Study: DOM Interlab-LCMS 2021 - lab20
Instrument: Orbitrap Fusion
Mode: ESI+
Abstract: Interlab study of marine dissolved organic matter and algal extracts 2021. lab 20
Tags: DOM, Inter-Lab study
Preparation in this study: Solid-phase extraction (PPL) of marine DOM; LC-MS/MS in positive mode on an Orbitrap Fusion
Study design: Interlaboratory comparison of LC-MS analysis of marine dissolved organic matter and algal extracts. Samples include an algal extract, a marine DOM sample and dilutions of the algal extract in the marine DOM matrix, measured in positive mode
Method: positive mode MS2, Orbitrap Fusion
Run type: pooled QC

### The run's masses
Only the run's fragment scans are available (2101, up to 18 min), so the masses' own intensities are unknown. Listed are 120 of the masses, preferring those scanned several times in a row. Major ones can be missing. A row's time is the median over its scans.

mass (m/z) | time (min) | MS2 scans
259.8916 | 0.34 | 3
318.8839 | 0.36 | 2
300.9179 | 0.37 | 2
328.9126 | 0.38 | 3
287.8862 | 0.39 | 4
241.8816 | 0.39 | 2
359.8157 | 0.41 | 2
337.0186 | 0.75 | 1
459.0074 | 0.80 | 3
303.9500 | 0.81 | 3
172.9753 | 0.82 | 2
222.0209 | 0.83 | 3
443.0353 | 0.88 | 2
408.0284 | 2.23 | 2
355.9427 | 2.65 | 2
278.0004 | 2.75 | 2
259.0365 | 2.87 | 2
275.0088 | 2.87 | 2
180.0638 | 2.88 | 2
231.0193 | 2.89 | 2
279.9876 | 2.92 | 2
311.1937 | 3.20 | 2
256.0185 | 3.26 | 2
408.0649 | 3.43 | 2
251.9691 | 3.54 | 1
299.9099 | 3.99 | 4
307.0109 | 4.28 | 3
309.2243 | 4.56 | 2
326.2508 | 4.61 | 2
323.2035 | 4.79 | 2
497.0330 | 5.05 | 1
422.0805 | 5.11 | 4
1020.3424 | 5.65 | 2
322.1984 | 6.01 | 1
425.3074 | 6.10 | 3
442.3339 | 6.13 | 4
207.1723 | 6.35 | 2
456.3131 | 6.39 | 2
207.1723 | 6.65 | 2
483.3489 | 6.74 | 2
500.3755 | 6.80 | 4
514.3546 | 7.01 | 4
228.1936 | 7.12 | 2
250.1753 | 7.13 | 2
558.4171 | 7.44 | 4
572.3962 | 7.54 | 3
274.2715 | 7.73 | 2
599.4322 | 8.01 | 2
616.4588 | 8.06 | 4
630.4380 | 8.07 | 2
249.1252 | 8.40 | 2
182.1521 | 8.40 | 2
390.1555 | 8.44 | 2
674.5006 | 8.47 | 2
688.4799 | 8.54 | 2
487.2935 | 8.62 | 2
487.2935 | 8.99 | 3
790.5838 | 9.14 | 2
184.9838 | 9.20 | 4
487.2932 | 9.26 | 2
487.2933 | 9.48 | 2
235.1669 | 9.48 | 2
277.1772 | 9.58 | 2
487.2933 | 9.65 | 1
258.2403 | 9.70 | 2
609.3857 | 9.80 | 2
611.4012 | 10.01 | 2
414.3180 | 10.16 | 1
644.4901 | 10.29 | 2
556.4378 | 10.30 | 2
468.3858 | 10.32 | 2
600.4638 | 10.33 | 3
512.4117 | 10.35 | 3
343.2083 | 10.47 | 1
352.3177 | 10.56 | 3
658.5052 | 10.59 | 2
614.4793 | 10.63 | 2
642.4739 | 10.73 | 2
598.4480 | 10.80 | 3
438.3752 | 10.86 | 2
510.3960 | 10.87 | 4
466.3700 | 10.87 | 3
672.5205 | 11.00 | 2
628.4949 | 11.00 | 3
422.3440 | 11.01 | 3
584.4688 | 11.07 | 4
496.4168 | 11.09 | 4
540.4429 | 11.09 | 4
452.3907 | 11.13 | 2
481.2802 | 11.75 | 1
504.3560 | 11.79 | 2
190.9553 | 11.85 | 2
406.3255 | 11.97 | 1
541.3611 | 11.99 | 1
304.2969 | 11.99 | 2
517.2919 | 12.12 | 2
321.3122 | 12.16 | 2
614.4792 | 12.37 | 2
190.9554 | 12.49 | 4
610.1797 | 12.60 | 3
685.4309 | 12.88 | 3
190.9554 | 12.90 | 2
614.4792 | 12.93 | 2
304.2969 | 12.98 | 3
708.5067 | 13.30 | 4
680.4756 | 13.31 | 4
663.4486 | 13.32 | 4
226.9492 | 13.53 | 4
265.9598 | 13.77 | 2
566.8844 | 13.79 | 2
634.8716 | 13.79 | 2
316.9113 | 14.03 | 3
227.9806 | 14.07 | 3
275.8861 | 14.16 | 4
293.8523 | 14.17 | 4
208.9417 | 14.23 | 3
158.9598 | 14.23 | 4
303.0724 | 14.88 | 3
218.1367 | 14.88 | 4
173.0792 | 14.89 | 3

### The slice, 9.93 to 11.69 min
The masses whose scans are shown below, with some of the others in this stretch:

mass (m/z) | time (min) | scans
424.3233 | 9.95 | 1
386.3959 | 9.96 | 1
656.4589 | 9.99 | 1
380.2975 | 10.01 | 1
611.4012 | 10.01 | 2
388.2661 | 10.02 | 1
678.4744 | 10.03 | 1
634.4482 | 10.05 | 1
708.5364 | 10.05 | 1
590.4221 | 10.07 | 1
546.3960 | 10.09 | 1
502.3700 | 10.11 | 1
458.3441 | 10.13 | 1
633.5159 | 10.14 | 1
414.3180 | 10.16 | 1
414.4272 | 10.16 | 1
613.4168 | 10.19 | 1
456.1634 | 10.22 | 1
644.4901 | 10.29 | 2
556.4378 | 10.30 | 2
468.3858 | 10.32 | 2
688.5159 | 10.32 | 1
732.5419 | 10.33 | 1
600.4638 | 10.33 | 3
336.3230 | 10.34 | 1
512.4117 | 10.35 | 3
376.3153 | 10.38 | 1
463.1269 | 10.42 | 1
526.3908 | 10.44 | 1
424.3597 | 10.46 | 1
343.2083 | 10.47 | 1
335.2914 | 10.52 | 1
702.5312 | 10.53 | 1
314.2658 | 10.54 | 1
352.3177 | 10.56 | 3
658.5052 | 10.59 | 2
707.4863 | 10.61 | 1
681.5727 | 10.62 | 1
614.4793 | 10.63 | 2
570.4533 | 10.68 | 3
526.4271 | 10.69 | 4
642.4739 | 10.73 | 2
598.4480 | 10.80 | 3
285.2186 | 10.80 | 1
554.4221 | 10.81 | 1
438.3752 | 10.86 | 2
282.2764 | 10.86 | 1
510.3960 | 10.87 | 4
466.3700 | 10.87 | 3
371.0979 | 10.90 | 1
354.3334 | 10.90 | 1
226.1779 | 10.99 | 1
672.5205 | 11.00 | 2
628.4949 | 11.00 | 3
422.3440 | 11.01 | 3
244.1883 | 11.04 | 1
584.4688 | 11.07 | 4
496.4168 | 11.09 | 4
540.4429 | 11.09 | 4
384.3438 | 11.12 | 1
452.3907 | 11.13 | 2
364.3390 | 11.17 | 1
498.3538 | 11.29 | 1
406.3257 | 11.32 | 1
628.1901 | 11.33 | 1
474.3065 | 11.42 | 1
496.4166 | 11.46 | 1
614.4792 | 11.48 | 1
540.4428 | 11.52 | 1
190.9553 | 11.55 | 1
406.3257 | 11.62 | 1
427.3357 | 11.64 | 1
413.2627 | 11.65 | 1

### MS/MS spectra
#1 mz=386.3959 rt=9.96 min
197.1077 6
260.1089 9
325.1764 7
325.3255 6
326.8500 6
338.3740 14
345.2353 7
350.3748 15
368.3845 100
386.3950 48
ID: Ion formula C24H52NO2+; adduct and structure open. (p = 0.90).
Assigned peaks: 386.3950 C24H52NO2+ precursor; 368.3845 C24H50NO+ loss of H2O; 350.3748 C24H48N+ loss of 2 H2O; 338.3740 C23H48N+ loss of CH4O2

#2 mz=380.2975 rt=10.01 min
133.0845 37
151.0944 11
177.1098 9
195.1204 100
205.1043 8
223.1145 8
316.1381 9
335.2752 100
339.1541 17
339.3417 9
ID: Mass differences fit CH3NO to 335.2752. Formula candidates: C19H42NO6+, score 0.75. Top candidate: [M+NH4]+ of C19H38O6. Under C19H42NO6+: fragment formulas: 335.2752 C18H39O5+, 223.1145 C9H19O6+, 205.1043 C9H17O5+, 195.1204 C8H19O5+, 177.1098 C8H17O4+, 151.0944 C6H15O4+, 133.0845 C6H13O3+. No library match.

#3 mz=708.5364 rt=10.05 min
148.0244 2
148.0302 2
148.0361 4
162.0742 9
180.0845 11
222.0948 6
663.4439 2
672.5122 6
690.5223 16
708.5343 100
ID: Formula: undetermined. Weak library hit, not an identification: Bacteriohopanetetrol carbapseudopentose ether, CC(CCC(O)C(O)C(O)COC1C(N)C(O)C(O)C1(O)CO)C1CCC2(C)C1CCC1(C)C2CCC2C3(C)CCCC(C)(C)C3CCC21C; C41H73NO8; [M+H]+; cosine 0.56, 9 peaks.

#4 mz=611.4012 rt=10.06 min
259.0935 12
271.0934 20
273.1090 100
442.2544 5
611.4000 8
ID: Likely 6'',7''-dihydro-5',5'''-dicapsaicin, COc1cc(CNC(=O)CCCCC=CC(C)C)cc(-c2cc(CNC(=O)CCCCCCC(C)C)cc(OC)c2O)c1O (C36H54N2O6, [M+H]+). (p = 0.71).
Assigned peaks: 611.4000 C36H55N2O6+ precursor; 442.2544 C26H36NO5+; 273.1090 C16H17O4+; 271.0934 C16H15O4+; 259.0935 C15H15O4+
Structure candidates for C36H54N2O6 [M+H]+, most likely first: 6'',7''-dihydro-5',5'''-dicapsaicin, COc1cc(CNC(=O)CCCCC=CC(C)C)cc(-c2cc(CNC(=O)CCCCCCC(C)C)cc(OC)c2O)c1O (0.71); other (0.29)

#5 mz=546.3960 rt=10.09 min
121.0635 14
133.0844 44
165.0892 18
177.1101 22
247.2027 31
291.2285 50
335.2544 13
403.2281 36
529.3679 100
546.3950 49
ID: Likely formula C29H52O8 ([M+NH4]+, ion C29H56NO8+). (p = 0.97).
Assigned peaks: 546.3950 C29H56NO8+ precursor; 529.3679 C29H53O8+ loss of NH3; 403.2281 C20H35O8+; 291.2285 C19H31O2+; 247.2027 C17H27O+; 165.0892 C10H13O2+; 121.0635 C8H9O+
Structure candidates for C29H52O8 [M+NH4]+, most likely first: CCCCCCC(C)(C)c1ccc(OCCOCCOCCOCCOCCOCCOCCO)cc1 (0.31); CCCCCCCCCc1ccc(OCCOCCOCCOCCOCCOCCOCCO)cc1 (0.15); CCC(C)CCC(CC)c1ccc(OCCOCCOCCOCCOCCOCCOCCO)cc1 (0.05); CC(C)CCCCCCc1ccc(OCCOCCOCCOCCOCCOCCOCCO)cc1 (0.04); other (0.45)

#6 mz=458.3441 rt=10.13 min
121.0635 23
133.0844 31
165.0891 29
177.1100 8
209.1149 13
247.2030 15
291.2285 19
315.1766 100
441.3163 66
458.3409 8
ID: Likely formula C25H44O6 ([M+NH4]+, ion C25H48NO6+). (p = 0.97).
Assigned peaks: 458.3409 C25H48NO6+ precursor; 441.3163 C25H45O6+ loss of NH3; 315.1766 C16H27O6+; 247.2030 C17H27O+; 209.1149 C12H17O3+; 165.0891 C10H13O2+; 121.0635 C8H9O+
Structure candidates for C25H44O6 [M+NH4]+, most likely first: CCCCCCC(C)(C)c1ccc(OCCOCCOCCOCCOCCO)cc1 (0.50); CCCCCCCCCc1ccc(OCCOCCOCCOCCOCCO)cc1 (0.06); CCC(C)CCC(CC)c1ccc(OCCOCCOCCOCCOCCO)cc1 (0.04); CCCCCC(C)(CC)c1ccc(OCCOCCOCCOCCOCCO)cc1 (0.04); other (0.36)

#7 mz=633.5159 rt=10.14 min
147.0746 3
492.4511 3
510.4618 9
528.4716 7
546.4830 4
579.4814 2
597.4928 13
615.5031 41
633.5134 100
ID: Mass differences fit H2O to 615.5031, 2 H2O to 597.4928. Formula candidates: C38H69N2O5+, score 0.38. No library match.

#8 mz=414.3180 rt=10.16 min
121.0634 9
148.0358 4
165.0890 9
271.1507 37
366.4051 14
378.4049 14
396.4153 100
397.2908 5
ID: Formula: undetermined. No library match.

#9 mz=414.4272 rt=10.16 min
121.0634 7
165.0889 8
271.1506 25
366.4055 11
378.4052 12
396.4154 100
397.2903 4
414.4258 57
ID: Likely formula C26H55NO2 ([M+H]+, ion C26H56NO2+). (p = 0.97).
Assigned peaks: 414.4258 C26H56NO2+ precursor; 396.4154 C26H54NO+ loss of H2O; 378.4052 C26H52N+ loss of 2 H2O; 366.4055 C25H52N+ loss of CH4O2

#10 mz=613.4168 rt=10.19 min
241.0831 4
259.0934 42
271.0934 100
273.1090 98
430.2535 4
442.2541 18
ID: Likely formula C36H56N2O6 ([M+H]+, ion C36H57N2O6+). (p = 0.96).
Assigned peaks: 442.2541 C26H36NO5+; 430.2535 C25H36NO5+; 273.1090 C16H17O4+; 271.0934 C16H15O4+; 259.0934 C15H15O4+; 241.0831 C15H13O3+
Structure candidates for C36H56N2O6 [M+H]+, most likely first: COc1cc(CNC(=O)CCCCCCC(C)C)cc(-c2cc(CNC(=O)CCCCCCC(C)C)cc(OC)c2O)c1O (in silico) (0.20); other (0.80)

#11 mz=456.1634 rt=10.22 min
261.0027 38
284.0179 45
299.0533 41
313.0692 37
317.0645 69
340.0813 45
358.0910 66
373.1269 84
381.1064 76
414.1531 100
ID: Mass differences fit C2H2O to 414.1531. Formula: undetermined. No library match.

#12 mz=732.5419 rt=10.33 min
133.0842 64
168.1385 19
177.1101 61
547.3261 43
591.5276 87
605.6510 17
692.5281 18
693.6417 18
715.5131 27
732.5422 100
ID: Mass differences fit NH3 to 715.5131. Formula candidates: C40H75N3NaO7+, score 0.98. Top candidate: [M+Na]+ of C40H75N3O7. Under C40H75N3NaO7+: assigned product ions: 715.5131 C40H72N2NaO7+, 591.5276 C38H71O4+. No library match.

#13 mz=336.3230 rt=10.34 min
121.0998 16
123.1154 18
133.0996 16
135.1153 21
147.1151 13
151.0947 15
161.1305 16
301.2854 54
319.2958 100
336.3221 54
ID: Ion formula C22H42NO+; adduct and structure open. (p = 0.99).
Assigned peaks: 336.3221 C22H42NO+ precursor; 319.2958 C22H39O+ loss of NH3; 301.2854 C22H37+ loss of H2O + NH3; 161.1305 C12H17+; 147.1151 C11H15+; 135.1153 C10H15+; 133.0996 C10H13+; 123.1154 C9H15+; 121.0998 C9H13+

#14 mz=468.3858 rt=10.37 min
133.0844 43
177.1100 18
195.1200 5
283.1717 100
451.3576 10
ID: Likely formula C24H50O7 ([M+NH4]+, ion C24H54NO7+). (p = 0.94). Likely class: Organooxygen compounds.
Assigned peaks: 451.3576 C24H51O7+ loss of NH3; 283.1717 C12H27O7+; 195.1200 C8H19O5+

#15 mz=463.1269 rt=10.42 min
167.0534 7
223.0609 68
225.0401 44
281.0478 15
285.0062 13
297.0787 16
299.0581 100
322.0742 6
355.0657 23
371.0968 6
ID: Formula: undetermined. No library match.

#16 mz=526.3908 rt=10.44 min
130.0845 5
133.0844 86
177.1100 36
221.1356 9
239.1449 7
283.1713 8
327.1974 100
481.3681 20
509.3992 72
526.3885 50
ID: Mass differences fit CH3NO to 481.3681. Formula: undetermined. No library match.

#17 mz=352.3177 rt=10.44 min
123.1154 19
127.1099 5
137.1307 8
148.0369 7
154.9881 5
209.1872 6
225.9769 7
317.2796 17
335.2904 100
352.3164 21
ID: Likely the lipid FA 22:3 (C22H38O2, [M+NH4]+). (p = 0.74).
Assigned peaks: 352.3164 C22H42NO2+ precursor; 335.2904 C22H39O2+ loss of NH3; 317.2796 C22H37O+ loss of H2O + NH3; 209.1872 C14H25O+; 137.1307 C10H17+; 127.1099 C8H15O+; 123.1154 C9H15+

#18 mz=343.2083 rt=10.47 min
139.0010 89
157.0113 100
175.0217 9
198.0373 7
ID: [M+H]+ of C18H30O6; a weak lead is tributyl (Z)-prop-1-ene-1,2,3-tricarboxylate, CCCCOC(=O)C=C(CC(=O)OCCCC)C(=O)OCCCC or something close to it. (p = 0.52). Likely class: Carboxylic acids and derivatives.
Assigned peaks: 175.0217 C6H7O6+; 157.0113 C6H5O5+

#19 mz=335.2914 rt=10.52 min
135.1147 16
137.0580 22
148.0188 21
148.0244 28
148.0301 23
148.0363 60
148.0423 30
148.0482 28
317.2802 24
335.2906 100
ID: Comes out with scan 17, and the two masses fit one molecule, C22H38O2, as [M+NH4]+ there and [M+H]+ here. That would make the ion C22H39O2+.

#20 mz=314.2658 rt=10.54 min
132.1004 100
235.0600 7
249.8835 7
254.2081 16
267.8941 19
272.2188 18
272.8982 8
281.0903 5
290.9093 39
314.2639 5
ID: Likely formula C18H35NO3 ([M+H]+, ion C18H36NO3+). (p = 0.89).
Assigned peaks: 314.2639 C18H36NO3+ precursor; 272.2188 C15H30NO3+ loss of C3H6; 254.2081 C15H28NO2+ loss of C3H8O; 132.1004 C6H14NO2+

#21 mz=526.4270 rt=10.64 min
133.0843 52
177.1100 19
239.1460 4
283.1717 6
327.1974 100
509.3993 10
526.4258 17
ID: Likely formula C27H56O8 ([M+NH4]+, ion C27H60NO8+). (p = 0.91). Likely class: Organooxygen compounds.
Assigned peaks: 526.4258 C27H60NO8+ precursor; 509.3993 C27H57O8+ loss of NH3; 327.1974 C14H31O8+; 283.1717 C12H27O7+; 239.1460 C10H23O6+

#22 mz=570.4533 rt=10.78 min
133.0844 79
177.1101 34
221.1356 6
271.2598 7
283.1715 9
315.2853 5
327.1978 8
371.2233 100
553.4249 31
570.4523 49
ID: Likely formula C29H60O9 ([M+NH4]+, ion C29H64NO9+). (p = 0.93).
Assigned peaks: 570.4523 C29H64NO9+ precursor; 553.4249 C29H61O9+ loss of NH3; 371.2233 C16H35O9+; 327.1978 C14H31O8+; 283.1715 C12H27O7+; 271.2598 C17H35O2+; 221.1356 C10H21O5+; 177.1101 C8H17O4+; 133.0844 C6H13O3+
Structure candidates for C29H60O9 [M+NH4]+, most likely first: CCCCCCCCCCCC(C)OCCOCCOCCOCCOCCOCCOCCOCCO (0.23); CCCCCCCCCCCCCOCCOCCOCCOCCOCCOCCOCCOCCO (0.06); CCCCCCC(CCCCCC)OCCOCCOCCOCCOCCOCCOCCOCCO (in silico) (0.03); other (0.68)

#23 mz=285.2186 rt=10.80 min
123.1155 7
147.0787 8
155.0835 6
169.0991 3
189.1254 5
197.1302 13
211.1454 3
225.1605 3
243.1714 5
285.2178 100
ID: Likely formula C20H28O ([M+H]+, ion C20H29O+). (p = 0.78).
Assigned peaks: 285.2178 C20H29O+ precursor; 243.1714 C17H23O+ loss of C3H6; 225.1605 C17H21+ loss of C3H8O; 211.1454 C16H19+ loss of C4H10O; 197.1302 C15H17+ loss of C5H12O; 189.1254 C13H17O+ loss of C7H12; 169.0991 C13H13+; 155.0835 C12H11+; 147.0787 C10H11O+; 123.1155 C9H15+
Structure candidates for C20H28O [M+H]+, most likely first: 7-Dehydroabietanone, CC(C)c1ccc2c(c1)C(=O)CC1C(C)(C)CCCC21C (0.49); other (0.51)

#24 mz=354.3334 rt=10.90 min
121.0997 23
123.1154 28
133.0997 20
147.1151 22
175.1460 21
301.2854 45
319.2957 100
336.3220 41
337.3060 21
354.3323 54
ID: Ion formula C22H44NO2+; adduct and structure open. (p = 0.99).
Assigned peaks: 354.3323 C22H44NO2+ precursor; 337.3060 C22H41O2+ loss of NH3; 336.3220 C22H42NO+ loss of H2O; 319.2957 C22H39O+ loss of H2O + NH3; 301.2854 C22H37+ loss of 2 H2O + NH3; 175.1460 C13H19+; 147.1151 C11H15+; 133.0997 C10H13+; 123.1154 C9H15+; 121.0997 C9H13+

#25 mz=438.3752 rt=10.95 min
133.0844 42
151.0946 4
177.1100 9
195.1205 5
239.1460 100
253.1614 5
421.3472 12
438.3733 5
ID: Likely formula C23H48O6 ([M+NH4]+, ion C23H52NO6+). (p = 0.91).
Assigned peaks: 438.3733 C23H52NO6+ precursor; 421.3472 C23H49O6+ loss of NH3; 253.1614 C11H25O6+; 239.1460 C10H23O6+; 195.1205 C8H19O5+; 151.0946 C6H15O4+
Structure candidates for C23H48O6 [M+NH4]+, most likely first: 2-[2-[2-[2-(2-tridecoxyethoxy)ethoxy]ethoxy]ethoxy]ethanol, CCCCCCCCCCCCCOCCOCCOCCOCCOCCO (0.16); CCCCCCCCCCCC(C)OCCOCCOCCOCCOCCO (in silico) (0.12); other (0.72)

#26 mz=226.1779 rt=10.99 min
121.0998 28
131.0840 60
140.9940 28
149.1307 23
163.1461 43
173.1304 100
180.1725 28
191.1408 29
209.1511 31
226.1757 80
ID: Ion formula C13H24NO2+; adduct and structure open. (p = 0.95).
Assigned peaks: 226.1757 C13H24NO2+ precursor; 209.1511 C13H21O2+ loss of NH3; 191.1408 C13H19O+ loss of H2O + NH3; 180.1725 C12H22N+ loss of CH2O2; 173.1304 C13H17+ loss of 2 H2O + NH3; 163.1461 C12H19+ loss of CH5NO2; 149.1307 C11H17+ loss of C2H7NO2; 131.0840 C10H11+; 121.0998 C9H13+

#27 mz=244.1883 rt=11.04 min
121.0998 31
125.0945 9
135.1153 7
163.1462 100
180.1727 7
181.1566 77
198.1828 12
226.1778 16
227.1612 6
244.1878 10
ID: Ion formula C13H26NO3+; adduct and structure open. (p = 1.00).
Assigned peaks: 244.1878 C13H26NO3+ precursor; 227.1612 C13H23O3+ loss of NH3; 226.1778 C13H24NO2+ loss of H2O; 198.1828 C12H24NO+ loss of CH2O2; 181.1566 C12H21O+ loss of CH5NO2; 180.1727 C12H22N+ loss of CH2O2 + H2O; 163.1462 C12H19+; 135.1153 C10H15+; 125.0945 C8H13O+; 121.0998 C9H13+

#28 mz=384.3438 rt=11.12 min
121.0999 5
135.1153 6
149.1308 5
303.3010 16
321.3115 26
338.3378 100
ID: Likely formula C23H45NO3 ([M+H]+, ion C23H46NO3+). (p = 0.88).
Assigned peaks: 338.3378 C22H44NO+ loss of CH2O2; 321.3115 C22H41O+ loss of CH5NO2; 303.3010 C22H39+; 149.1308 C11H17+; 135.1153 C10H15+; 121.0999 C9H13+
Structure candidates for C23H45NO3 [M+H]+, most likely first: 23-amino-23-oxotricosanoic acid, NC(=O)CCCCCCCCCCCCCCCCCCCCCC(=O)O (0.28); other (0.72)

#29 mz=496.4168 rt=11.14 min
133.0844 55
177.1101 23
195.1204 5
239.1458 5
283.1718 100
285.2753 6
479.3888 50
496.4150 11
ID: Likely formula C26H54O7 ([M+NH4]+, ion C26H58NO7+). (p = 0.97).
Assigned peaks: 496.4150 C26H58NO7+ precursor; 479.3888 C26H55O7+ loss of NH3; 283.1718 C12H27O7+; 239.1458 C10H23O6+; 195.1204 C8H19O5+

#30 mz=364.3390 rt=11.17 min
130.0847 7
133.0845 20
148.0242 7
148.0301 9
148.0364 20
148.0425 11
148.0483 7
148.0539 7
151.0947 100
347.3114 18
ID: Mass differences fit NH3 to 347.3114. Formula: undetermined. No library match.

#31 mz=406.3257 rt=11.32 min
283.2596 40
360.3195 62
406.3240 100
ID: Likely formula C23H45NO3 ([M+Na]+, ion C23H45NNaO3+). This ion alone may not settle the call. (p = 0.79).
Assigned peaks: 406.3240 C23H45NNaO3+ precursor; 360.3195 C22H43NNaO+ loss of CH2O2; 283.2596 C18H35O2+

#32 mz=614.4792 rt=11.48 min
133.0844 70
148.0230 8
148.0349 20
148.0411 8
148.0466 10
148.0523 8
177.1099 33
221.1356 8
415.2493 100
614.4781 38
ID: Formula: undetermined. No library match.

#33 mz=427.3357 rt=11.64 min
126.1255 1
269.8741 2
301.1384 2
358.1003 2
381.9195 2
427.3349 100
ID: Ion formula probably C23H48NaO5+. This ion alone may not settle the call.

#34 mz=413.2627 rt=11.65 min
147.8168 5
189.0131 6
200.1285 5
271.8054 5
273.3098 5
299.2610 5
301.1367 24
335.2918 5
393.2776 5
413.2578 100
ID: [M+Na]+ of C24H38O4; a weak lead is Diisooctyl phthalate, CC(C)CCCCCOC(=O)c1ccccc1C(=O)OCCCCCC(C)C or something close to it.

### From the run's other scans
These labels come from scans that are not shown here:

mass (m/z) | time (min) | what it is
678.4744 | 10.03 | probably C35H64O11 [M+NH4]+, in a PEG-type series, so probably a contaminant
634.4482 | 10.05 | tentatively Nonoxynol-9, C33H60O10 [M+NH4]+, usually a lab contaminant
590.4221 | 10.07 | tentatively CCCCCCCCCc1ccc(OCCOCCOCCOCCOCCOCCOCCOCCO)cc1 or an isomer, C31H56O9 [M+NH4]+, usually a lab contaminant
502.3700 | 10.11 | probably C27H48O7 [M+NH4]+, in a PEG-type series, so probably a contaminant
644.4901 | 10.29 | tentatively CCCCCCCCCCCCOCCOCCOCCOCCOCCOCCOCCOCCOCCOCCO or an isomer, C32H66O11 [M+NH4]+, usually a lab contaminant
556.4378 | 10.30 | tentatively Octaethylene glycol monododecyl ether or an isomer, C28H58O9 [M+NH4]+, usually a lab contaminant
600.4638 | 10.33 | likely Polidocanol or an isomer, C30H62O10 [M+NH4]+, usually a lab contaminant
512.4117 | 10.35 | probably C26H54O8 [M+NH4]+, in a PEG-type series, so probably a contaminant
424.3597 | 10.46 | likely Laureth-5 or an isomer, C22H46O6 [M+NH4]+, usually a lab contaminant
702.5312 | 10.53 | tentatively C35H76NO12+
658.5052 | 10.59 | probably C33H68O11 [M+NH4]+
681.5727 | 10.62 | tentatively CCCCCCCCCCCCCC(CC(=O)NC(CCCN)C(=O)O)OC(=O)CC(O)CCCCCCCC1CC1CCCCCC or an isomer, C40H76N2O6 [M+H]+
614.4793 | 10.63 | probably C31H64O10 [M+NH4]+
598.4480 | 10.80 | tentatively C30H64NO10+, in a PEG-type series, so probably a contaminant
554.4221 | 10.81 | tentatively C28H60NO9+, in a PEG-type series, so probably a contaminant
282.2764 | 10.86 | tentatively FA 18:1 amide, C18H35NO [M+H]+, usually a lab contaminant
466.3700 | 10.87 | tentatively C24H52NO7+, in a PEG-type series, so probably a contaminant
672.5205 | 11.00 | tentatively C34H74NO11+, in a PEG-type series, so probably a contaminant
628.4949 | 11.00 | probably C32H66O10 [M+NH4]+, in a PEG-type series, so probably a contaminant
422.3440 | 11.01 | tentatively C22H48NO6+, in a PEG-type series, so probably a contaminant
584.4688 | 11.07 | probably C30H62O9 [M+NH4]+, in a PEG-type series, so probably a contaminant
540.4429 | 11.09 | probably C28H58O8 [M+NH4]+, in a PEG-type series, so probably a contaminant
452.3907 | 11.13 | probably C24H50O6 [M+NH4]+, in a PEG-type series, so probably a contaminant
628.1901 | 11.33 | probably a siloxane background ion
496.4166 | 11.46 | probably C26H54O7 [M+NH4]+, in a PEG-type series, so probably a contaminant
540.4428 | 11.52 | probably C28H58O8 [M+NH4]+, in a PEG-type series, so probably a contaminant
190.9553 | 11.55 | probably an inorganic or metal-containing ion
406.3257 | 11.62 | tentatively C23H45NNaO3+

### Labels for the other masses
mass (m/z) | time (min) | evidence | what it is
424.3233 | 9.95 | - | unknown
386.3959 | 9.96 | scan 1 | C24H52NO2+
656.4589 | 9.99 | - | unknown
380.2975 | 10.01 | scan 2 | unknown
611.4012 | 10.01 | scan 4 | likely 6'',7''-dihydro-5',5'''-dicapsaicin, C36H54N2O6 [M+H]+
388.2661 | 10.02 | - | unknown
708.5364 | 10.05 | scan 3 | unknown
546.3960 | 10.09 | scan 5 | probably C29H52O8 [M+NH4]+, in a PEG-type series, so probably a contaminant
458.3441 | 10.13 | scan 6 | probably C25H44O6 [M+NH4]+, in a PEG-type series, so probably a contaminant
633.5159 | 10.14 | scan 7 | unknown
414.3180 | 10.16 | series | likely an ethoxylated polymer, one of a series with steps of C2H4O
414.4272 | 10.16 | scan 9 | probably C26H55NO2 [M+H]+
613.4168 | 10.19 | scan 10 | probably C36H56N2O6 [M+H]+
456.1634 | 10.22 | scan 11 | unknown
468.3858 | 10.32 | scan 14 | probably C24H50O7 [M+NH4]+, in a PEG-type series, so probably a contaminant
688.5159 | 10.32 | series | likely an ethoxylated polymer, one of a series with steps of C2H4O
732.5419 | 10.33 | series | likely an ethoxylated polymer, one of a series with steps of C2H4O
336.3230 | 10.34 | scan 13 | C22H42NO+
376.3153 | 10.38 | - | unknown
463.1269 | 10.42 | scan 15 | unknown
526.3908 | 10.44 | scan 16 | unknown
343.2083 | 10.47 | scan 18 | tentatively tributyl (Z)-prop-1-ene-1,2,3-tricarboxylate or an isomer, C18H30O6 [M+H]+, usually a lab contaminant
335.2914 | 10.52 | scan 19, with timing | probably [M+H]+ of the molecule that gives 352.3177 (likely FA 22:3)
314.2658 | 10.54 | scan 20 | probably C18H35NO3 [M+H]+
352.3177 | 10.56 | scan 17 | likely FA 22:3, C22H38O2 [M+NH4]+
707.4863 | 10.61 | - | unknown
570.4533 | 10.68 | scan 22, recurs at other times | probably C29H60O9 [M+NH4]+ (perhaps background, or a peak's tail)
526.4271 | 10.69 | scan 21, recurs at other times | probably C27H56O8 [M+NH4]+ (perhaps background, or a peak's tail)
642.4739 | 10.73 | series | likely an ethoxylated polymer, one of a series with steps of C2H4O
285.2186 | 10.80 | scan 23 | probably C20H28O [M+H]+
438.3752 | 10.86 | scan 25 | probably C23H48O6 [M+NH4]+
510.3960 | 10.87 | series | likely an ethoxylated polymer, one of a series with steps of C2H4O
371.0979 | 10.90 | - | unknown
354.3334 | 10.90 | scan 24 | C22H44NO2+
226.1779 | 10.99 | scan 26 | C13H24NO2+
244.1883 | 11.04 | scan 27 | C13H26NO3+
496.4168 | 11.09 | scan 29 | probably C26H54O7 [M+NH4]+, in a PEG-type series, so probably a contaminant
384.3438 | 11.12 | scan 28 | probably C23H45NO3 [M+H]+
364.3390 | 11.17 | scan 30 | unknown
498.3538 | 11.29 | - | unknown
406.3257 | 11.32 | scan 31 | probably C23H45NO3 [M+Na]+
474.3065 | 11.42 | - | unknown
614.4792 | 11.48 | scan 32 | unknown
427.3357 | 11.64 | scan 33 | tentatively C23H48NaO5+
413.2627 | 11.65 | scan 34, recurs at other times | tentatively Diisooctyl phthalate or an isomer, C24H38O4 [M+Na]+, usually a lab contaminant (perhaps background, or a peak's tail)

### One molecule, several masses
- At 10.56 min, 2 masses probably come from one molecule, likely FA 22:3 (C22H38O2): 352.3177 [M+NH4]+ and 335.2914 [M+H]+.